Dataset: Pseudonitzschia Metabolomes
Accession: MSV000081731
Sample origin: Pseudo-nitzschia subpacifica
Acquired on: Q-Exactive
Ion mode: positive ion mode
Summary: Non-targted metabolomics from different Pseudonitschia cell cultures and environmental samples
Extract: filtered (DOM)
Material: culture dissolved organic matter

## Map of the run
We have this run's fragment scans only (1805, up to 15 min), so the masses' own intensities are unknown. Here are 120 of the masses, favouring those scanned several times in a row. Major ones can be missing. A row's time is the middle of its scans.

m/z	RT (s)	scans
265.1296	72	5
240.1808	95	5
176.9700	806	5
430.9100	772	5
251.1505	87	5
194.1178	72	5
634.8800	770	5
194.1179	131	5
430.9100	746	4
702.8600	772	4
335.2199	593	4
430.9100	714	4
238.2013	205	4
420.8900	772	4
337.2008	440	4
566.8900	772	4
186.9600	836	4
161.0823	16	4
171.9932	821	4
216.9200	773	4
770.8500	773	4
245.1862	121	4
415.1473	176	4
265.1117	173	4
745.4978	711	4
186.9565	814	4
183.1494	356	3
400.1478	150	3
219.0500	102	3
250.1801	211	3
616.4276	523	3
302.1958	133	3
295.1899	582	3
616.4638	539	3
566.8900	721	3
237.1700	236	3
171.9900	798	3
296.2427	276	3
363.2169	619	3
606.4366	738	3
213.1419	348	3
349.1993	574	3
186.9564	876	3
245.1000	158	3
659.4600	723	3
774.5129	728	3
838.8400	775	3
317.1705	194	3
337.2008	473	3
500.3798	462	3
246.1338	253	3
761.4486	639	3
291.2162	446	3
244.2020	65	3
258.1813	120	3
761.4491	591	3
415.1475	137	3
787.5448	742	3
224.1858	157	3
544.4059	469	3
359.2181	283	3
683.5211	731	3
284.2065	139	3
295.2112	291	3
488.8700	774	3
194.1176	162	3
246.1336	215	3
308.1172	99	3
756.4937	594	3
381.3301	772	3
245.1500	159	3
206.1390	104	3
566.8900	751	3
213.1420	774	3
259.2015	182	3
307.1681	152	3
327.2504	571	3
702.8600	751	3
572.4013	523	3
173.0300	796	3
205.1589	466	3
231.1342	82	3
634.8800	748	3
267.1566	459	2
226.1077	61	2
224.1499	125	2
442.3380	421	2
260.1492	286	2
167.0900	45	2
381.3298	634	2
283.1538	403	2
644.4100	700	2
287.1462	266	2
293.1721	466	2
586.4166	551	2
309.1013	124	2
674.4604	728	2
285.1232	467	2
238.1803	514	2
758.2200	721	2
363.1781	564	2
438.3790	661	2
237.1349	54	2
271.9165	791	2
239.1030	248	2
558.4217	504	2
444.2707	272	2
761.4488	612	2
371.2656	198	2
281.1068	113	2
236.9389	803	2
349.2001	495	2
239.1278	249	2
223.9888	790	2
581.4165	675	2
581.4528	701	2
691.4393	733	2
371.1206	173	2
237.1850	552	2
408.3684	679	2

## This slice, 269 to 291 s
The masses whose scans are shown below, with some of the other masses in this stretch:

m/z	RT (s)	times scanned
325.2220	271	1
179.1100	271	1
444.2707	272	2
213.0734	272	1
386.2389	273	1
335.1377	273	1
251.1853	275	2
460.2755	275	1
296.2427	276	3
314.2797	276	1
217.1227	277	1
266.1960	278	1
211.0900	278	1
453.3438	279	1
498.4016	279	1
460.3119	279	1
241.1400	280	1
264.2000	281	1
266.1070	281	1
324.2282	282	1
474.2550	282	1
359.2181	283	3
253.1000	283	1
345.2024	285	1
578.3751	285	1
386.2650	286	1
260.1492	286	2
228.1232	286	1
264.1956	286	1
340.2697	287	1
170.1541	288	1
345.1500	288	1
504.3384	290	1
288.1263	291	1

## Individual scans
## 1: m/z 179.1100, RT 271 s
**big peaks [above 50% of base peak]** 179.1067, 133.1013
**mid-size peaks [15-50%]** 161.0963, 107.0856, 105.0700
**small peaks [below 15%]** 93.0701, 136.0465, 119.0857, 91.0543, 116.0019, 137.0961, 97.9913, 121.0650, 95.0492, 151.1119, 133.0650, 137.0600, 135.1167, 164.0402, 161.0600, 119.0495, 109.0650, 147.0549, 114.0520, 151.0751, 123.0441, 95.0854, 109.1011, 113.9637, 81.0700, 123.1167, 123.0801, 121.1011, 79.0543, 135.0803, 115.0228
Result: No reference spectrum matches. No confident formula.

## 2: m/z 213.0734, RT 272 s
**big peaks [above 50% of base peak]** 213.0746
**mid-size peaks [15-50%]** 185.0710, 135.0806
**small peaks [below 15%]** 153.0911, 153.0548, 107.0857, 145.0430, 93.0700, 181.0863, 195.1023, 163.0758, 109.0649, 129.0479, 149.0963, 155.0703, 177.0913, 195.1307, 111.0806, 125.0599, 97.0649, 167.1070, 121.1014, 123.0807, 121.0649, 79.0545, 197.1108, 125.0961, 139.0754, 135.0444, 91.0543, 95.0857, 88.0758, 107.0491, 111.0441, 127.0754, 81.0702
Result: Ion formula probably C8H14NaO5+. The call may need more than this one scan.

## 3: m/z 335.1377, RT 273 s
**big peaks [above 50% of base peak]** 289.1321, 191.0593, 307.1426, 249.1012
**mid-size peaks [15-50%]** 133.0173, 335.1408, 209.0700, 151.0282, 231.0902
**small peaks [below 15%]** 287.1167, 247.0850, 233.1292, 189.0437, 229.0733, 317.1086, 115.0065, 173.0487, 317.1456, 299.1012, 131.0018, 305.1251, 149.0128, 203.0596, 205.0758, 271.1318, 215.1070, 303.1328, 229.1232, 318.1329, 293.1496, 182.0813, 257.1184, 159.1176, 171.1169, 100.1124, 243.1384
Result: Reads as metal adduct ion.

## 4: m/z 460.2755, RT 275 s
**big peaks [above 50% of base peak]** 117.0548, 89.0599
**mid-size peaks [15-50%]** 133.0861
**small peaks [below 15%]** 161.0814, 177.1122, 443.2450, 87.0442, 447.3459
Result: [M+NH4]+ of C19H38O11, probably COC(=O)COCCOCCOCCOCCOCCOCCOCCOCCO. Likely class: Carboxylic acids and derivatives.
Assigned peaks:
  87.0442 = C4H7O2+
  89.0599 = C4H9O2+
  117.0548 = C5H9O3+
  133.0861 = C6H13O3+
  161.0814 = C7H13O4+
  177.1122 = C8H17O4+
Candidates for C19H38O11 [M+NH4]+, with the chance of each:
  0.74 COC(=O)COCCOCCOCCOCCOCCOCCOCCOCCO
  0.05 O=C(O)CCOCCOCCOCCOCCOCCOCCOCCOCCO
  0.21 none of these

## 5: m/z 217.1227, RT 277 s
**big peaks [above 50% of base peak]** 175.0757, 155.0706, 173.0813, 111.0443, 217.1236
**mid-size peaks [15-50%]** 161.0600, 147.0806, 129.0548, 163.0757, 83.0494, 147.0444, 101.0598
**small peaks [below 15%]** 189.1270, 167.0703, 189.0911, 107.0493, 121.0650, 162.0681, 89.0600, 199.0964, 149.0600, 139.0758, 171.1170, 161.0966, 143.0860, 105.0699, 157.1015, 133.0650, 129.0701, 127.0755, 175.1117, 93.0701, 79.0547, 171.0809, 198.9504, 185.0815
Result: Ion formula probably C14H17O2+. Possibly formed in the source.
Assigned peaks:
  79.0547 = C6H7+
  83.0494 = C5H7O+
  93.0701 = C7H9+
  101.0598 = C5H9O2+
  105.0699 = C8H9+
  107.0493 = C7H7O+
  111.0443 = C6H7O2+
  121.0650 = C8H9O+ loss of C6H8O
  127.0755 = C7H11O2+ loss of C7H6
  129.0701 = C10H9+ loss of C4H8O2
  133.0650 = C9H9O+ loss of C5H8O
  139.0758 = C8H11O2+ loss of C6H6
  143.0860 = C11H11+ loss of C3H6O2
  147.0444 = C9H7O2+ loss of C5H10
  147.0806 = C10H11O+ loss of C4H6O
  149.0600 = C9H9O2+ loss of C5H8
  157.1015 = C12H13+ loss of C2H4O2
  161.0600 = C10H9O2+ loss of C4H8
  161.0966 = C11H13O+ loss of C3H4O
  162.0681 = C10H10O2+•
  163.0757 = C10H11O2+ loss of C4H6
  171.0809 = C12H11O+ loss of C2H6O
  171.1170 = C13H15+ loss of CH2O2
  175.0757 = C11H11O2+ loss of C3H6
  175.1117 = C12H15O+ loss of C2H2O
  189.0911 = C12H13O2+ loss of C2H4
  189.1270 = C13H17O+ loss of CO
  217.1236 = precursor

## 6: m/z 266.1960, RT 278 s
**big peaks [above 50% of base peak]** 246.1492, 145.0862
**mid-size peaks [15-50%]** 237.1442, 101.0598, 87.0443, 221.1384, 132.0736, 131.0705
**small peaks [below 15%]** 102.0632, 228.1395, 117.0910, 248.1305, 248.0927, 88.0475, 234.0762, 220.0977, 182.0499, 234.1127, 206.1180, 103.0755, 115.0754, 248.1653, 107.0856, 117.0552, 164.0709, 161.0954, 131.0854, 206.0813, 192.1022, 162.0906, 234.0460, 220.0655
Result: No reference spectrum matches. No confident formula. Mass differences fit C2H7N to 221.1384. Fragments with one fitting formula: 117.0910 C6H13O2+, 103.0755 C5H11O2+.

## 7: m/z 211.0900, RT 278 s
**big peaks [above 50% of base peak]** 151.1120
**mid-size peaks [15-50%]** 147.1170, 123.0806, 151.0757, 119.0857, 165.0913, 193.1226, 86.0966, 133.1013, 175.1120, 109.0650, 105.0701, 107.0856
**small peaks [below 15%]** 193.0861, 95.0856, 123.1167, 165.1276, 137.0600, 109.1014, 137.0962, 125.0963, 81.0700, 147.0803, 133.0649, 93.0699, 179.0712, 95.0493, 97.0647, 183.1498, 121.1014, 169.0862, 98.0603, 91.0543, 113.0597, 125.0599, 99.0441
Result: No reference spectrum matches. No confident formula. Fragments with one fitting formula: 151.1120 C10H15O+, 147.1170 C11H15+, 137.0962 C9H13O+, 133.1013 C10H13+, 125.0963 C8H13O+, 123.1167 C9H15+, 123.0806 C8H11O+, 121.1014 C9H13+, 119.0857 C9H11+, 109.1014 C8H13+, 109.0650 C7H9O+, 107.0856 C8H11+, 105.0701 C8H9+, 98.0603 C5H8NO+, 97.0647 C6H9O+, 95.0856 C7H11+, 95.0493 C6H7O+, 93.0699 C7H9+, 91.0543 C7H7+, 86.0966 C5H12N+, 81.0700 C6H9+.

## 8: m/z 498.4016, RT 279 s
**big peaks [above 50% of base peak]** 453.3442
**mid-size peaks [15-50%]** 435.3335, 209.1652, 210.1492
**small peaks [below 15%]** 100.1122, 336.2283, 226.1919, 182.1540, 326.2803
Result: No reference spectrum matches. No confident formula. Mass differences fit C2H7N to 453.3442. Fragments with one fitting formula: 100.1122 C6H14N+.

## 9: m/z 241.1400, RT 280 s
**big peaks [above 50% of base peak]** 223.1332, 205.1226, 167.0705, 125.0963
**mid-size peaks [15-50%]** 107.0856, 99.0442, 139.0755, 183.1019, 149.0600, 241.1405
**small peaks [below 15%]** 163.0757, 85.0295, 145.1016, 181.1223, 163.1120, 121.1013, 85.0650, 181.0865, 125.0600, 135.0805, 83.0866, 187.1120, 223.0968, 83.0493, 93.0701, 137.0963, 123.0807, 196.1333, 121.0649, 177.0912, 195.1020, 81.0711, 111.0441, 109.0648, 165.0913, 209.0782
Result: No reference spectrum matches. No confident formula. Fragments with one fitting formula: 85.0650 C5H9O+.

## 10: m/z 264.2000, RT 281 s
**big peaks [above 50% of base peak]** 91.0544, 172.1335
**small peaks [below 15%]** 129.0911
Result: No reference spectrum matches. Formula candidates: C13H30NO2S+ 0.27.

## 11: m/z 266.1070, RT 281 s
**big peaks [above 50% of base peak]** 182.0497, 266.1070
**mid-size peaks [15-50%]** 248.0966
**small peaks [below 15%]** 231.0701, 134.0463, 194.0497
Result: [M+H]+ of C11H15N5OS, probably CSc1nc(NCC=C(C)CO)c2[nH]cnc2n1.
Assigned peaks:
  182.0497 = C6H8N5S+ loss of C5H8O
  231.0701 = C11H11N4S+ loss of H2O + NH3
  248.0966 = C11H14N5S+ loss of H2O
  266.1070 = precursor
Candidates for C11H15N5OS [M+H]+, with the chance of each:
  0.80 CSc1nc(NCC=C(C)CO)c2[nH]cnc2n1
  0.20 none of these

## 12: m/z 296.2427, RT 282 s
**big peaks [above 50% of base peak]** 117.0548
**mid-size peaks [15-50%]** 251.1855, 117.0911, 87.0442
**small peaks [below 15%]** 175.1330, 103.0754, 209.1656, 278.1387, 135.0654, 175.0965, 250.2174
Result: Tentatively CCOCC(C)OCC(C)OCC(C)OCC(C)O (C14H30O5, [M+NH4]+). This scan alone may not settle the call.
Assigned peaks:
  87.0442 = C4H7O2+
  117.0548 = C5H9O3+
  117.0911 = C6H13O2+
  251.1855 = C12H27O5+ loss of C2H7N
Candidates for C14H30O5 [M+NH4]+, with the chance of each:
  0.53 CCOCC(C)OCC(C)OCC(C)OCC(C)O
  0.04 2-[2-[2-(2-ethoxypropoxy)propoxy]propoxy]propan-1-ol, CCOC(C)COC(C)COC(C)COC(C)CO
  0.43 none of these

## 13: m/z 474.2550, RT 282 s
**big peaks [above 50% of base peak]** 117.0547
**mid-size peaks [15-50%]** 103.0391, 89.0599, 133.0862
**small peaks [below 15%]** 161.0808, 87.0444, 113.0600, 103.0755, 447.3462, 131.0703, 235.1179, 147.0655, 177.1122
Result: [M+NH4]+ of C19H36O12, probably COC(=O)COCCOCCOCCOCCOCCOCCOCCOCC(=O)O. Likely class: Carboxylic acids and derivatives.
Assigned peaks:
  87.0444 = C4H7O2+
  89.0599 = C4H9O2+
  103.0391 = C4H7O3+
  113.0600 = C6H9O2+
  117.0547 = C5H9O3+
  133.0862 = C6H13O3+
  161.0808 = C7H13O4+
Candidates for C19H36O12 [M+NH4]+, with the chance of each:
  0.72 COC(=O)COCCOCCOCCOCCOCCOCCOCCOCC(=O)O
  0.28 none of these

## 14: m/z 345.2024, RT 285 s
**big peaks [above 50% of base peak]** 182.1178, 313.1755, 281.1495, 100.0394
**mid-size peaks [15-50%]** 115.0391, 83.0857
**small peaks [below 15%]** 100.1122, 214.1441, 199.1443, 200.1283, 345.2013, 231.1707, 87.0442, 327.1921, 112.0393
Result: [M+H]+ of C16H28N2O6, probably COC(=O)CCC(=O)NCCCCCCNC(=O)CCC(=O)OC.
Assigned peaks:
  83.0857 = C6H11+
  100.0394 = C4H6NO2+
  100.1122 = C6H14N+
  115.0391 = C5H7O3+
  182.1178 = C10H16NO2+
  199.1443 = C10H19N2O2+
  200.1283 = C10H18NO3+
  214.1441 = C11H20NO3+
  231.1707 = C11H23N2O3+
  281.1495 = C14H21N2O4+
  313.1755 = C15H25N2O5+ loss of CH4O
  345.2013 = precursor
Candidates for C16H28N2O6 [M+H]+, with the chance of each:
  0.71 COC(=O)CCC(=O)NCCCCCCNC(=O)CCC(=O)OC
  0.29 none of these

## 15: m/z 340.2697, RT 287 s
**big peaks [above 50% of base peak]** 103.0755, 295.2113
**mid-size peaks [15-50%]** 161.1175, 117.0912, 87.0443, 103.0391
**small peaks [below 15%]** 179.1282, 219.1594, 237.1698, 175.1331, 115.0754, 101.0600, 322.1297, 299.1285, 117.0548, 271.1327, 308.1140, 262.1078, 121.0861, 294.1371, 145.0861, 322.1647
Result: Ion formula probably C16H38NO6+.
Assigned peaks:
  87.0443 = C4H7O2+
  101.0600 = C5H9O2+
  103.0391 = C4H7O3+
  103.0755 = C5H11O2+
  115.0754 = C6H11O2+
  117.0548 = C5H9O3+
  117.0912 = C6H13O2+
  161.1175 = C8H17O3+
  175.1331 = C9H19O3+
  179.1282 = C8H19O4+
  237.1698 = C11H25O5+
  295.2113 = C14H31O6+ loss of C2H7N

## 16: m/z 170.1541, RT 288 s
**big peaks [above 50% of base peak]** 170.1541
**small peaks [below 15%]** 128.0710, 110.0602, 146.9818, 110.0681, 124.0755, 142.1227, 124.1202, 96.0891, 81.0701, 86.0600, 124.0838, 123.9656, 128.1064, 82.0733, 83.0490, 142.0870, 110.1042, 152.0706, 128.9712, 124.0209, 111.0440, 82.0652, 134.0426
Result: The ion is C10H20NO+. Possibly formed in the source.

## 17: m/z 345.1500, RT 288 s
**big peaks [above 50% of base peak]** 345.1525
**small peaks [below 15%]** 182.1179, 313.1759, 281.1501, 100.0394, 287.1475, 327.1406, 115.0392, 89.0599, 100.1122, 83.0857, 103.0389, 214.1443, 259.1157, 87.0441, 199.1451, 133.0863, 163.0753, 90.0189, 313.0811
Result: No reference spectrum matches. No confident formula. Mass differences fit H2O to 327.1406. Fragments with one fitting formula: 133.0863 C6H13O3+, 115.0392 C5H7O3+, 103.0389 C4H7O3+, 100.1122 C6H14N+, 100.0394 C4H6NO2+, 89.0599 C4H9O2+, 87.0441 C4H7O2+, 83.0857 C6H11+.

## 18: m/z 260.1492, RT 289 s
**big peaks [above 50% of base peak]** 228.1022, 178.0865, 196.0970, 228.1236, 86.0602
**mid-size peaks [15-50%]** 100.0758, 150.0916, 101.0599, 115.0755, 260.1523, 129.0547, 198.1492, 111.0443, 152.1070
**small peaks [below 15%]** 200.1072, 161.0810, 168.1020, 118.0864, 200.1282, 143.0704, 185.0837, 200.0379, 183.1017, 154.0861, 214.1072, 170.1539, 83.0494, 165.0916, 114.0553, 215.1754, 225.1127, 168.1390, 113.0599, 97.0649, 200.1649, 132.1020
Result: C12H22NO5+; most likely C12H21NO5 as [M+H]+. No structure assigned.
Assigned peaks:
  83.0494 = C5H7O+
  86.0602 = C4H8NO+
  100.0758 = C5H10NO+
  101.0599 = C5H9O2+
  111.0443 = C6H7O2+
  114.0553 = C5H8NO2+
  115.0755 = C6H11O2+
  118.0864 = C5H12NO2+
  129.0547 = C6H9O3+
  143.0704 = C7H11O3+
  150.0916 = C9H12NO+
  152.1070 = C9H14NO+
  154.0861 = C8H12NO2+
  161.0810 = C7H13O4+ loss of C5H9NO
  165.0916 = C10H13O2+
  168.1020 = C9H14NO2+ loss of C3H8O3
  170.1539 = C10H20NO+ loss of C2H2O4
  178.0865 = C10H12NO2+
  183.1017 = C10H15O3+ loss of C2H7NO2
  196.0970 = C10H14NO3+
  198.1492 = C11H20NO2+ loss of CH2O3
  200.1282 = C10H18NO3+ loss of C2H4O2
  214.1072 = C10H16NO4+ loss of C2H6O
  225.1127 = C12H17O4+ loss of H2O + NH3
  228.1236 = C11H18NO4+ loss of CH4O
  260.1523 = precursor
Candidates for C12H21NO5 [M+H]+, with the chance of each:
  0.13 O=C(O)CCCCCCC(=O)NCCCC(=O)O (in silico)
  0.87 none of these

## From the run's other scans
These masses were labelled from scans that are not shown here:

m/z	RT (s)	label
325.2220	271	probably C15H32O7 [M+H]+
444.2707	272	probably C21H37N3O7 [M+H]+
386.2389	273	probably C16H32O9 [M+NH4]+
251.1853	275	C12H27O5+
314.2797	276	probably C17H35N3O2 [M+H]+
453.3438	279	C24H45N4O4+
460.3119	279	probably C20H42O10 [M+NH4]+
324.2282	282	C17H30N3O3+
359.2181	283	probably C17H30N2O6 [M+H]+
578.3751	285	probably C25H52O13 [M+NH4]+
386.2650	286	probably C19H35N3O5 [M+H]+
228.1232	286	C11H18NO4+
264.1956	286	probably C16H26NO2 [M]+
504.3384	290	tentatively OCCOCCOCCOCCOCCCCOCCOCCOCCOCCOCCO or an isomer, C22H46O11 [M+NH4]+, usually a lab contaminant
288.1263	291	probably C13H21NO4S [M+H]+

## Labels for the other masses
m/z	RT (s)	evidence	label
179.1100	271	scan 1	unknown
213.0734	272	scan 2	tentatively C8H14NaO5+
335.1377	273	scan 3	probably a metal adduct ion
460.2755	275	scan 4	likely COC(=O)COCCOCCOCCOCCOCCOCCOCCOCCO, C19H38O11 [M+NH4]+, usually a lab contaminant
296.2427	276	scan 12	tentatively CCOCC(C)OCC(C)OCC(C)OCC(C)O, C14H30O5 [M+NH4]+, usually a lab contaminant
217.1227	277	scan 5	tentatively C14H17O2+
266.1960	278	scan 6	unknown
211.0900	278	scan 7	unknown
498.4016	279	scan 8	unknown
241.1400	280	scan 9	unknown
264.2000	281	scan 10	unknown
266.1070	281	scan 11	likely CSc1nc(NCC=C(C)CO)c2[nH]cnc2n1, C11H15N5OS [M+H]+
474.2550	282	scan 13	likely COC(=O)COCCOCCOCCOCCOCCOCCOCCOCC(=O)O, C19H36O12 [M+NH4]+, usually a lab contaminant
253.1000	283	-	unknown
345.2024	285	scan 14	likely COC(=O)CCC(=O)NCCCCCCNC(=O)CCC(=O)OC, C16H28N2O6 [M+H]+, usually a lab contaminant
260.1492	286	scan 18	probably C12H21NO5 [M+H]+
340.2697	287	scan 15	tentatively C16H38NO6+
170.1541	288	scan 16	probably C10H20NO+
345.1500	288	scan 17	unknown